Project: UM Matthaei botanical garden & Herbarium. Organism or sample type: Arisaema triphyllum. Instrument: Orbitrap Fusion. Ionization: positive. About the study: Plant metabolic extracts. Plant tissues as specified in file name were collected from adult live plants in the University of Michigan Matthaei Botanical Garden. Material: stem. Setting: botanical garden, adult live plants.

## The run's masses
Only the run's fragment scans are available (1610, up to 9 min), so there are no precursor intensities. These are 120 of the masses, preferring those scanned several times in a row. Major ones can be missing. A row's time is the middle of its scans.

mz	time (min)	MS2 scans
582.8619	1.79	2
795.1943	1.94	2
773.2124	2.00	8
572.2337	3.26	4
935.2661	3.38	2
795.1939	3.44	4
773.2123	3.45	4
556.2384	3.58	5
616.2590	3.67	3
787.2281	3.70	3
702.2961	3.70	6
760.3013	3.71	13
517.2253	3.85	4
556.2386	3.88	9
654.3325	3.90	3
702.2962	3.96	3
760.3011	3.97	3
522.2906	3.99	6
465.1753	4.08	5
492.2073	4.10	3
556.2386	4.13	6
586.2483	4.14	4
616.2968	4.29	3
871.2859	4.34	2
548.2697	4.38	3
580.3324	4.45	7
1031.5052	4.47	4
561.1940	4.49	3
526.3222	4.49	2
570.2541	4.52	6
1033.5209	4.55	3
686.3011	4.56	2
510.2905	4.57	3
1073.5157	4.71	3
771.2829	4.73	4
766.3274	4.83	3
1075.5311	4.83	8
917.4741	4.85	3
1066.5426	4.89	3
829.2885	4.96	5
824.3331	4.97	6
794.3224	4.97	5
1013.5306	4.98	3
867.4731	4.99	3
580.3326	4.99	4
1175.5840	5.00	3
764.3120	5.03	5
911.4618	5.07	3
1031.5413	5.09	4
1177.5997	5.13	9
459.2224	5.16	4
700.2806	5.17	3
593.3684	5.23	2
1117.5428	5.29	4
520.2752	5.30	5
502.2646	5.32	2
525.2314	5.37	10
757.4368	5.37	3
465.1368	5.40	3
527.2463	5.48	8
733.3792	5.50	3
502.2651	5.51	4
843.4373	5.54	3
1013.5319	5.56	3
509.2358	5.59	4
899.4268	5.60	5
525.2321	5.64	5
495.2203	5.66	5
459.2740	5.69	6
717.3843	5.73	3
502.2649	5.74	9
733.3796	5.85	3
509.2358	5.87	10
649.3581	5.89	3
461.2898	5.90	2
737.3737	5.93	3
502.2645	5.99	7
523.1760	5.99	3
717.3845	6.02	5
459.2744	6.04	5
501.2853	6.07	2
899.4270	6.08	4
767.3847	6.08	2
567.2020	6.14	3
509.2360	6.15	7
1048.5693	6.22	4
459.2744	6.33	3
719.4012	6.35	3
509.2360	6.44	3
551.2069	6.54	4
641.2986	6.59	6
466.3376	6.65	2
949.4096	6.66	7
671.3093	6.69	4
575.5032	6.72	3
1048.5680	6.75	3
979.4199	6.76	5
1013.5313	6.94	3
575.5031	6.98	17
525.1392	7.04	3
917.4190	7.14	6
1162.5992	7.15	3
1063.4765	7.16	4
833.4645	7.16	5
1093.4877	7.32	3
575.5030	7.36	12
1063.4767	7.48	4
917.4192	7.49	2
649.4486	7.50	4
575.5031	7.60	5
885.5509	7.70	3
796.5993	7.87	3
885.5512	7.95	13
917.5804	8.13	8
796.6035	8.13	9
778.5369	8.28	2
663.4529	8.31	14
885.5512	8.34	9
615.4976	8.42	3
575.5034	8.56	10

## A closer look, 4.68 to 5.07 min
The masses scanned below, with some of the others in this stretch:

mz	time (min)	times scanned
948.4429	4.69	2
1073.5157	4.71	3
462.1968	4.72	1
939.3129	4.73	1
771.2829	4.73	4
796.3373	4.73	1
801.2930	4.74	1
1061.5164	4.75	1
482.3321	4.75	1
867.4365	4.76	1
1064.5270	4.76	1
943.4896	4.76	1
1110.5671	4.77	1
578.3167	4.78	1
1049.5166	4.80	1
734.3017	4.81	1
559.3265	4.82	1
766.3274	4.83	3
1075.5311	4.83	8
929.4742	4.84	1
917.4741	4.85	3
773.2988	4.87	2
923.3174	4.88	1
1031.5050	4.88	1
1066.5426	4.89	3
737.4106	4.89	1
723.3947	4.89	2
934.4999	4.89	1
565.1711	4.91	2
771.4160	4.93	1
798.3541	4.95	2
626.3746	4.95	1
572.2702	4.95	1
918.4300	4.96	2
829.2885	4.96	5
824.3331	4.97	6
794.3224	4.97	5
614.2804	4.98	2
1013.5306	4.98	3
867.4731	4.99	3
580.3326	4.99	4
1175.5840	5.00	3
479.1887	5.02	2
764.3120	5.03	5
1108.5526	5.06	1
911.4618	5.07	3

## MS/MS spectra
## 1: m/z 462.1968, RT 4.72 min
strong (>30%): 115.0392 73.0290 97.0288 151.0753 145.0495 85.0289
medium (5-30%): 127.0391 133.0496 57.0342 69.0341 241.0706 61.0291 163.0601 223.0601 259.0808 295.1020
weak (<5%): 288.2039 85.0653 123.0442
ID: [M+NH4]+ of C20H28O11; a weak lead is C=CCc1ccc(O)c(OC2OC(COC3OCC(O)C(O)C3O)C(O)C(O)C2O)c1 or something close to it. Estimated probability 0.51. Likely class: Organooxygen compounds.
Structure candidates for C20H28O11 [M+NH4]+, most likely first:
Forsythenside L, C=CCc1ccc(OC2OC(COC3OCC(O)C(O)C3O)C(O)C(O)C2O)c(O)c1 11%
C=CCc1ccc(O)c(OC2OC(COC3OCC(O)C(O)C3O)C(O)C(O)C2O)c1 11%
not listed 78%
Fragment ions:
295.1020 = C11H19O9+
259.0808 = C11H15O7+
241.0706 = C11H13O6+
223.0601 = C11H11O5+
163.0601 = C6H11O5+
151.0753 = C9H11O2+
145.0495 = C6H9O4+
133.0496 = C5H9O4+
127.0391 = C6H7O3+
123.0442 = C7H7O2+
115.0392 = C5H7O3+
97.0288 = C5H5O2+
85.0653 = C5H9O+
85.0289 = C4H5O2+
73.0290 = C3H5O2+
69.0341 = C4H5O+
61.0291 = C2H5O2+
57.0342 = C3H5O+

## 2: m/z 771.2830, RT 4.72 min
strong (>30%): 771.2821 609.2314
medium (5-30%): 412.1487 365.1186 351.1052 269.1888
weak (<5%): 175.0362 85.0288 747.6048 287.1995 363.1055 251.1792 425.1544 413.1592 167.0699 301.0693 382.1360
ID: Ion C37H48NaO16+, likely [M+Na]+ of C37H48O16; structure open. Estimated probability 0.96.
Structure candidates for C37H48O16 [M+Na]+, most likely first:
COc1cc(C(O)C(CO)Oc2c(OC)cc(C3Oc4c(OC)cc(CCCO)cc4C3CO)cc2OC)ccc1OC1OC(CO)C(O)C(O)C1O (in silico) 13%
COc1cc(CC2COC(c3cc(OC)c(OC(CO)C(O)c4ccc(OC5OC(CO)C(O)C(O)C5O)c(OC)c4)c(OC)c3)C2CO)ccc1O (in silico) 7%
not listed 80%
Fragment ions:
771.2821 = C37H48NaO16+ (precursor)
609.2314 = C31H38NaO11+
413.1592 = C23H25O7+
412.1487 = C21H25NaO7+•
363.1055 = C16H20NaO8+
351.1052 = C15H20NaO8+
301.0693 = C14H14NaO6+
287.1995 = C19H27O2+
251.1792 = C19H23+
175.0362 = C8H8NaO3+
167.0699 = C9H11O3+
85.0288 = C4H5O2+

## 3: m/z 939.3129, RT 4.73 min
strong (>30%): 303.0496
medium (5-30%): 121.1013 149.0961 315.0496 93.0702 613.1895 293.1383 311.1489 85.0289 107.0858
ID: By mass alone: 149.0961 C10H13O+, 121.1013 C9H13+, 107.0858 C8H11+, 93.0702 C7H9+, 85.0289 C4H5O2+. No confident formula. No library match.

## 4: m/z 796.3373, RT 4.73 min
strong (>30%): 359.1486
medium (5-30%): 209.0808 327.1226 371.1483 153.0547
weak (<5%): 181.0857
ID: Ion C38H54NO17+, likely [M+NH4]+ of C38H50O17; structure open. Estimated probability 0.97.
Fragment ions:
371.1483 = C21H23O6+
359.1486 = C20H23O6+
327.1226 = C19H19O5+
209.0808 = C11H13O4+
181.0857 = C10H13O3+
153.0547 = C8H9O3+

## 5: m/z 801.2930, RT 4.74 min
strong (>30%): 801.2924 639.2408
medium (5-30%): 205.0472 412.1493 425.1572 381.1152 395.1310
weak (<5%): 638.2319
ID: Elutes with scan 4, and together they fit one molecule, C38H50O17, as [M+NH4]+ there and [M+Na]+ here. The ion is then C38H50NaO17+.
Structure candidates for C38H50O17 [M+Na]+, most likely first:
COc1cc(C2Oc3c(OC)cc(CCCO)cc3C2CO)cc(OC)c1OC(CO)C(O)c1cc(OC)c(OC2OC(CO)C(O)C(O)C2O)c(OC)c1 (in silico) 14%
not listed 86%
Fragment ions:
801.2924 = C38H50NaO17+ (precursor)
639.2408 = C32H40NaO12+
425.1572 = C22H26NaO7+
412.1493 = C21H25NaO7+•
395.1310 = C17H24NaO9+
381.1152 = C16H22NaO9+
205.0472 = C9H10NaO4+

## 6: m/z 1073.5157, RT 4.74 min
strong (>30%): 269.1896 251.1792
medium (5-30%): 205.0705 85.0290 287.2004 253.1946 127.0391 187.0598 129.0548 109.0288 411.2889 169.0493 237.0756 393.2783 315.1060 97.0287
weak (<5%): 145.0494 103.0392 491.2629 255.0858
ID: Ion formula C52H81O23+; adduct and structure open. Estimated probability 0.99. Likely class: Steroids and steroid derivatives.
Fragment ions:
491.2629 = C27H39O8+
411.2889 = C27H39O3+
393.2783 = C27H37O2+
287.2004 = C19H27O2+
269.1896 = C19H25O+
255.0858 = C12H15O6+
253.1946 = C19H25+
251.1792 = C19H23+
237.0756 = C12H13O5+
205.0705 = C8H13O6+
187.0598 = C8H11O5+
169.0493 = C8H9O4+
145.0494 = C6H9O4+
129.0548 = C6H9O3+
127.0391 = C6H7O3+
109.0288 = C6H5O2+
103.0392 = C4H7O3+
97.0287 = C5H5O2+
85.0290 = C4H5O2+

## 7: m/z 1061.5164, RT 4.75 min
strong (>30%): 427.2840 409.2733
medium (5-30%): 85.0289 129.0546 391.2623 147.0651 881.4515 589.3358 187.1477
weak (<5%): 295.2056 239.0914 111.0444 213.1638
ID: Ion formula C51H81O23+; adduct and structure open. Estimated probability 0.99.
Fragment ions:
881.4515 = C45H69O17+
589.3358 = C33H49O9+
427.2840 = C27H39O4+
409.2733 = C27H37O3+
391.2623 = C27H35O2+
295.2056 = C21H27O+
239.0914 = C12H15O5+
213.1638 = C16H21+
187.1477 = C14H19+
147.0651 = C6H11O4+
129.0546 = C6H9O3+
111.0444 = C6H7O2+
85.0289 = C4H5O2+

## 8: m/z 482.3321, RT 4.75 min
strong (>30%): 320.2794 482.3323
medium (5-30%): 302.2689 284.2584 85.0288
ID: Ion formula C23H48NO9+; adduct and structure open. Estimated probability 0.97.
Fragment ions:
482.3323 = C23H48NO9+ (precursor)
320.2794 = C17H38NO4+
302.2689 = C17H36NO3+
284.2584 = C17H34NO2+
85.0288 = C4H5O2+

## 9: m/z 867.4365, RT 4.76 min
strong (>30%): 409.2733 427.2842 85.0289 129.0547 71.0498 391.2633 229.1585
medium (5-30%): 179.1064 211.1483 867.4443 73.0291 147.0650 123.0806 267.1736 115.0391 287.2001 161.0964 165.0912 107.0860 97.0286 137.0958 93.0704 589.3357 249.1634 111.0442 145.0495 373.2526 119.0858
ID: Ion C44H67O17+, likely [M+H]+ of C44H66O17; structure open. Estimated probability 0.87. Likely class: Steroids and steroid derivatives.
Fragment ions:
867.4443 = C44H67O17+ (precursor)
589.3357 = C33H49O9+
427.2842 = C27H39O4+
409.2733 = C27H37O3+
391.2633 = C27H35O2+
373.2526 = C27H33O+
287.2001 = C19H27O2+
267.1736 = C19H23O+
249.1634 = C19H21+
229.1585 = C16H21O+
211.1483 = C16H19+
179.1064 = C11H15O2+
165.0912 = C10H13O2+
161.0964 = C11H13O+
147.0650 = C6H11O4+
145.0495 = C6H9O4+
137.0958 = C9H13O+
129.0547 = C6H9O3+
123.0806 = C8H11O+
119.0858 = C9H11+
115.0391 = C5H7O3+
111.0442 = C6H7O2+
107.0860 = C8H11+
97.0286 = C5H5O2+
93.0704 = C7H9+
85.0289 = C4H5O2+
73.0291 = C3H5O2+
71.0498 = C4H7O+

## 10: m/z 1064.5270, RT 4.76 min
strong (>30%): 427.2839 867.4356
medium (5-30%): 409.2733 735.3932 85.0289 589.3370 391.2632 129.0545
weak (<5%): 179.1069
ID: Ion C50H82NO23+, likely [M+NH4]+ of C50H78O23; structure open. Estimated probability 0.99. Likely class: Steroids and steroid derivatives.
Fragment ions:
867.4356 = C44H67O17+
735.3932 = C39H59O13+
589.3370 = C33H49O9+
427.2839 = C27H39O4+
409.2733 = C27H37O3+
391.2632 = C27H35O2+
179.1069 = C11H15O2+
129.0545 = C6H9O3+
85.0289 = C4H5O2+

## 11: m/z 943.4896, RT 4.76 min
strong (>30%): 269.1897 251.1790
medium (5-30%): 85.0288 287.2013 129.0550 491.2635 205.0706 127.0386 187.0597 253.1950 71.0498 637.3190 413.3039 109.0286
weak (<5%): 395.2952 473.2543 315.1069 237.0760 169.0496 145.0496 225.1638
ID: Ion C47H75O19+, likely [M+H]+ of C47H74O19; structure open. Estimated probability 0.97. Likely class: Steroids and steroid derivatives.
Fragment ions:
491.2635 = C27H39O8+
473.2543 = C27H37O7+
413.3039 = C27H41O3+
395.2952 = C27H39O2+
315.1069 = C14H19O8+
287.2013 = C19H27O2+
269.1897 = C19H25O+
253.1950 = C19H25+
251.1790 = C19H23+
237.0760 = C12H13O5+
225.1638 = C17H21+
205.0706 = C8H13O6+
187.0597 = C8H11O5+
169.0496 = C8H9O4+
145.0496 = C6H9O4+
129.0550 = C6H9O3+
127.0386 = C6H7O3+
109.0286 = C6H5O2+
85.0288 = C4H5O2+
71.0498 = C4H7O+

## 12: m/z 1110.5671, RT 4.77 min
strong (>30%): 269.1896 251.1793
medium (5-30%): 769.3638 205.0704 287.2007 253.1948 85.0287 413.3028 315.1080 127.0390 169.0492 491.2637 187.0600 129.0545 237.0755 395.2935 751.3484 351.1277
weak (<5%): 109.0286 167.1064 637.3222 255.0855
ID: Ion C52H88NO24+, likely [M+NH4]+ of C52H84O24; structure open. Estimated probability 0.82.
Fragment ions:
769.3638 = C38H57O16+
637.3222 = C33H49O12+
491.2637 = C27H39O8+
395.2935 = C27H39O2+
351.1277 = C14H23O10+
315.1080 = C14H19O8+
287.2007 = C19H27O2+
269.1896 = C19H25O+
255.0855 = C12H15O6+
253.1948 = C19H25+
251.1793 = C19H23+
237.0755 = C12H13O5+
205.0704 = C8H13O6+
187.0600 = C8H11O5+
169.0492 = C8H9O4+
167.1064 = C10H15O2+
129.0545 = C6H9O3+
127.0390 = C6H7O3+
109.0286 = C6H5O2+
85.0287 = C4H5O2+

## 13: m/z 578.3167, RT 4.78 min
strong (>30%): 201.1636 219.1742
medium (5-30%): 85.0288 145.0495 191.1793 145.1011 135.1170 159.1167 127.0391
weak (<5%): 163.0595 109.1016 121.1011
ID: Ion C27H48NO12+, likely [M+NH4]+ of C27H44O12; structure open. Estimated probability 0.98.
Fragment ions:
219.1742 = C15H23O+
201.1636 = C15H21+
191.1793 = C14H23+
163.0595 = C6H11O5+
159.1167 = C12H15+
145.1011 = C11H13+
145.0495 = C6H9O4+
135.1170 = C10H15+
127.0391 = C6H7O3+
121.1011 = C9H13+
109.1016 = C8H13+
85.0288 = C4H5O2+

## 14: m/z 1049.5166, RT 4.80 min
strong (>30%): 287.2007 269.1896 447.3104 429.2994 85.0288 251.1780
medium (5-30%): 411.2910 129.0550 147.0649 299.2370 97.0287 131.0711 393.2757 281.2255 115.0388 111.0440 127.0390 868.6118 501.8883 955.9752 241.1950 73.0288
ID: Ion formula C50H81O23+; adduct and structure open. Estimated probability 0.94. Likely class: Steroids and steroid derivatives.
Fragment ions:
447.3104 = C27H43O5+
429.2994 = C27H41O4+
299.2370 = C21H31O+
287.2007 = C19H27O2+
281.2255 = C21H29+
269.1896 = C19H25O+
241.1950 = C18H25+
147.0649 = C6H11O4+
131.0711 = C6H11O3+
129.0550 = C6H9O3+
127.0390 = C6H7O3+
115.0388 = C5H7O3+
111.0440 = C6H7O2+
97.0287 = C5H5O2+
85.0288 = C4H5O2+
73.0288 = C3H5O2+

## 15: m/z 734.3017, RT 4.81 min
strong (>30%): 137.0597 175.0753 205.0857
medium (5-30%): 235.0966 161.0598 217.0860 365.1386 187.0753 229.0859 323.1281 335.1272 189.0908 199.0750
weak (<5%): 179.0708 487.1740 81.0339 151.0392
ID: Ion C36H48NO15+, likely [M+NH4]+ of C36H44O15; structure open. Estimated probability 0.99.
Fragment ions:
365.1386 = C22H21O5+
335.1272 = C21H19O4+
323.1281 = C20H19O4+
235.0966 = C13H15O4+
229.0859 = C14H13O3+
217.0860 = C13H13O3+
205.0857 = C12H13O3+
199.0750 = C13H11O2+
189.0908 = C12H13O2+
187.0753 = C12H11O2+
179.0708 = C10H11O3+
175.0753 = C11H11O2+
161.0598 = C10H9O2+
151.0392 = C8H7O3+
137.0597 = C8H9O2+
81.0339 = C5H5O+

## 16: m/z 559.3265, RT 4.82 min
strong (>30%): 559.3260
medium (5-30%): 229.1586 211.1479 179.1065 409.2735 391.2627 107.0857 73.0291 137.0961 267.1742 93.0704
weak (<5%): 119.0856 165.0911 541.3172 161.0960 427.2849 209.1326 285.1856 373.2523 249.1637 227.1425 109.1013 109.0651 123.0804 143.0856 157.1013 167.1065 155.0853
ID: [M+H-H2O]+ of C32H48O9; a weak lead is C=C1CCC2(OC1)OC1CC3C4CC=C5CC(O)CC(OC6OCC(O)C(O)C6O)C5(C)C4CCC3(C)C1(O)C2C or something close to it. Estimated probability 0.51. Likely class: Steroids and steroid derivatives.
Fragment ions:
559.3260 = C32H47O8+ (precursor)
541.3172 = C32H45O7+ (H2O lost)
427.2849 = C27H39O4+
409.2735 = C27H37O3+
391.2627 = C27H35O2+
285.1856 = C19H25O2+
267.1742 = C19H23O+
249.1637 = C19H21+
229.1586 = C16H21O+
227.1425 = C16H19O+
211.1479 = C16H19+
209.1326 = C16H17+
179.1065 = C11H15O2+
167.1065 = C10H15O2+
165.0911 = C10H13O2+
161.0960 = C11H13O+
157.1013 = C12H13+
155.0853 = C12H11+
143.0856 = C11H11+
137.0961 = C9H13O+
123.0804 = C8H11O+
119.0856 = C9H11+
109.1013 = C8H13+
109.0651 = C7H9O+
107.0857 = C8H11+
93.0704 = C7H9+
73.0291 = C3H5O2+

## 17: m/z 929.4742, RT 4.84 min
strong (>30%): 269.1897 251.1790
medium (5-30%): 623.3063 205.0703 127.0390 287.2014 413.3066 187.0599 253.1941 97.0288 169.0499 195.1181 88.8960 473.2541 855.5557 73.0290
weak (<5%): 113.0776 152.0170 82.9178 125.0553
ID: Ion C46H73O19+, likely [M+H]+ of C46H72O19; structure open. Estimated probability 0.84. Likely class: Steroids and steroid derivatives.
Fragment ions:
623.3063 = C32H47O12+
473.2541 = C27H37O7+
287.2014 = C19H27O2+
269.1897 = C19H25O+
253.1941 = C19H25+
251.1790 = C19H23+
205.0703 = C8H13O6+
187.0599 = C8H11O5+
169.0499 = C8H9O4+
127.0390 = C6H7O3+
97.0288 = C5H5O2+
73.0290 = C3H5O2+

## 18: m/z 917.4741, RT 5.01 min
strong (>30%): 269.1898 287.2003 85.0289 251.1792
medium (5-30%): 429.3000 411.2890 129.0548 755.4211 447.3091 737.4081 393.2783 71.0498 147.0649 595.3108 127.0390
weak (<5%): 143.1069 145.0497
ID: Ion C45H73O19+, likely [M+H]+ of C45H72O19; structure open. Estimated probability 0.92. Likely class: Steroids and steroid derivatives.
Fragment ions:
755.4211 = C39H63O14+
737.4081 = C39H61O13+
595.3108 = C31H47O11+
447.3091 = C27H43O5+
429.3000 = C27H41O4+
411.2890 = C27H39O3+
393.2783 = C27H37O2+
287.2003 = C19H27O2+
269.1898 = C19H25O+
251.1792 = C19H23+
147.0649 = C6H11O4+
145.0497 = C6H9O4+
143.1069 = C8H15O2+
129.0548 = C6H9O3+
127.0390 = C6H7O3+
85.0289 = C4H5O2+
71.0498 = C4H7O+

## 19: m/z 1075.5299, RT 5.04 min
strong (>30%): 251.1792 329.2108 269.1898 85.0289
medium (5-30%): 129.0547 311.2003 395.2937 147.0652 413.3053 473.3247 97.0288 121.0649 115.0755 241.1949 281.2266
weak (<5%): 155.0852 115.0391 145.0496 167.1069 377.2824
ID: This mass peaks at the same time as that of scan 12, and together they fit one molecule, C52H84O24, as [M+NH4]+ there and [M+H-H2O]+ here. The ion is then C52H83O23+.
Fragment ions:
473.3247 = C29H45O5+
413.3053 = C27H41O3+
395.2937 = C27H39O2+
329.2108 = C21H29O3+
311.2003 = C21H27O2+
281.2266 = C21H29+
269.1898 = C19H25O+
251.1792 = C19H23+
241.1949 = C18H25+
167.1069 = C10H15O2+
155.0852 = C12H11+
147.0652 = C6H11O4+
145.0496 = C6H9O4+
129.0547 = C6H9O3+
121.0649 = C8H9O+
115.0755 = C6H11O2+
115.0391 = C5H7O3+
97.0288 = C5H5O2+
85.0289 = C4H5O2+

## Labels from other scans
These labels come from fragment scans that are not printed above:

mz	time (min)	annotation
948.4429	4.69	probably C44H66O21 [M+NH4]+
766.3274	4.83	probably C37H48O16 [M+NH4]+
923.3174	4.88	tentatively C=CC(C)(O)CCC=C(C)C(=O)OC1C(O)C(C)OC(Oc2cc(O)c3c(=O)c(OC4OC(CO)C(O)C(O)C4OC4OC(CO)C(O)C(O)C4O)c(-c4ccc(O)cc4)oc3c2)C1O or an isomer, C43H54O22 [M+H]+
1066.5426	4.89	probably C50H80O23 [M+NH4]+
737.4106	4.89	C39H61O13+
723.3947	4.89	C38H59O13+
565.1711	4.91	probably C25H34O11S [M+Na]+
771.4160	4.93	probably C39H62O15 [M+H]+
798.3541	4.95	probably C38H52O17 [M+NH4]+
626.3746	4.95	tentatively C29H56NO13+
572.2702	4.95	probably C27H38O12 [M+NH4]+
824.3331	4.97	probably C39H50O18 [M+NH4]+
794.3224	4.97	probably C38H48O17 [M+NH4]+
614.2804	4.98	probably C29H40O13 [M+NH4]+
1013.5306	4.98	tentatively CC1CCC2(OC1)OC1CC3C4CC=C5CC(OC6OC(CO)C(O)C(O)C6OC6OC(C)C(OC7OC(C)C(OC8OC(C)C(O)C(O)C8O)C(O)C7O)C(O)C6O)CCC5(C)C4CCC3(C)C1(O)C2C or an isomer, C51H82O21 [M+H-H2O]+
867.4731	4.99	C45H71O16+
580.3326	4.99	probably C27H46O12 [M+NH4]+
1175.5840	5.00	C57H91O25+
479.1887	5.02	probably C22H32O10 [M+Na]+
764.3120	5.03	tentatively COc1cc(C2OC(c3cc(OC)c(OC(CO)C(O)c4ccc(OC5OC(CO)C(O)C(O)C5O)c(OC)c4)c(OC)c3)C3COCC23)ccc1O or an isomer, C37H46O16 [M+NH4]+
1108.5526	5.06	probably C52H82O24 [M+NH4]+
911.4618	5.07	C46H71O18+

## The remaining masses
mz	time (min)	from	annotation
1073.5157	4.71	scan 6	C52H81O23+
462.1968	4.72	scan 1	tentatively C=CCc1ccc(O)c(OC2OC(COC3OCC(O)C(O)C3O)C(O)C(O)C2O)c1 or an isomer, C20H28O11 [M+NH4]+
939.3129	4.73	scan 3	unknown
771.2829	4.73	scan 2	probably C37H48O16 [M+Na]+
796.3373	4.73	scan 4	probably C38H50O17 [M+NH4]+
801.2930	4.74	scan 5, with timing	probably [M+Na]+ of the molecule that gives 796.3373 (C38H50O17)
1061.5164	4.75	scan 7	C51H81O23+
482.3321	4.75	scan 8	C23H48NO9+
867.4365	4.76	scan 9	probably C44H66O17 [M+H]+
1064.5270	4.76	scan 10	probably C50H78O23 [M+NH4]+
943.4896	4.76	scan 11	probably C47H74O19 [M+H]+
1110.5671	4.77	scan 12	probably C52H84O24 [M+NH4]+
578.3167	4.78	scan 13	probably C27H44O12 [M+NH4]+
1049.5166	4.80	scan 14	C50H81O23+
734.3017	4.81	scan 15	probably C36H44O15 [M+NH4]+
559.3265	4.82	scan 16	tentatively C=C1CCC2(OC1)OC1CC3C4CC=C5CC(O)CC(OC6OCC(O)C(O)C6O)C5(C)C4CCC3(C)C1(O)C2C or an isomer, C32H48O9 [M+H-H2O]+
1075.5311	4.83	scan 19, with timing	probably [M+H-H2O]+ of the molecule that gives 1110.5671 (C52H84O24)
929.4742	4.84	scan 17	probably C46H72O19 [M+H]+
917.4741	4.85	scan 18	probably C45H72O19 [M+H]+
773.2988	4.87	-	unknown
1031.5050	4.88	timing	probably [M+H-H2O]+ of the molecule that gives 1066.5426 (C50H80O23)
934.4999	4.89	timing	probably [M+NH4]+ of the molecule that gives 917.4741 (C45H72O19)
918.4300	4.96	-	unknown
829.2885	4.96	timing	probably [M+Na]+ of the molecule that gives 824.3331 (C39H50O18)

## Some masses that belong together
- At 4.73 min, 2 masses probably come from one molecule, C38H50O17: 796.3373 [M+NH4]+ and 801.2930 [M+Na]+.
- At 4.77 min, 2 masses probably come from one molecule, C52H84O24: 1110.5671 [M+NH4]+ and 1075.5311 [M+H-H2O]+.
- At 4.85 min, 2 masses probably come from one molecule, C45H72O19: 917.4741 [M+H]+ and 934.4999 [M+NH4]+.
- At 4.89 min, 2 masses probably come from one molecule, C50H80O23: 1066.5426 [M+NH4]+ and 1031.5050 [M+H-H2O]+.
- At 4.97 min, 2 masses probably come from one molecule, C39H50O18: 824.3331 [M+NH4]+ and 829.2885 [M+Na]+.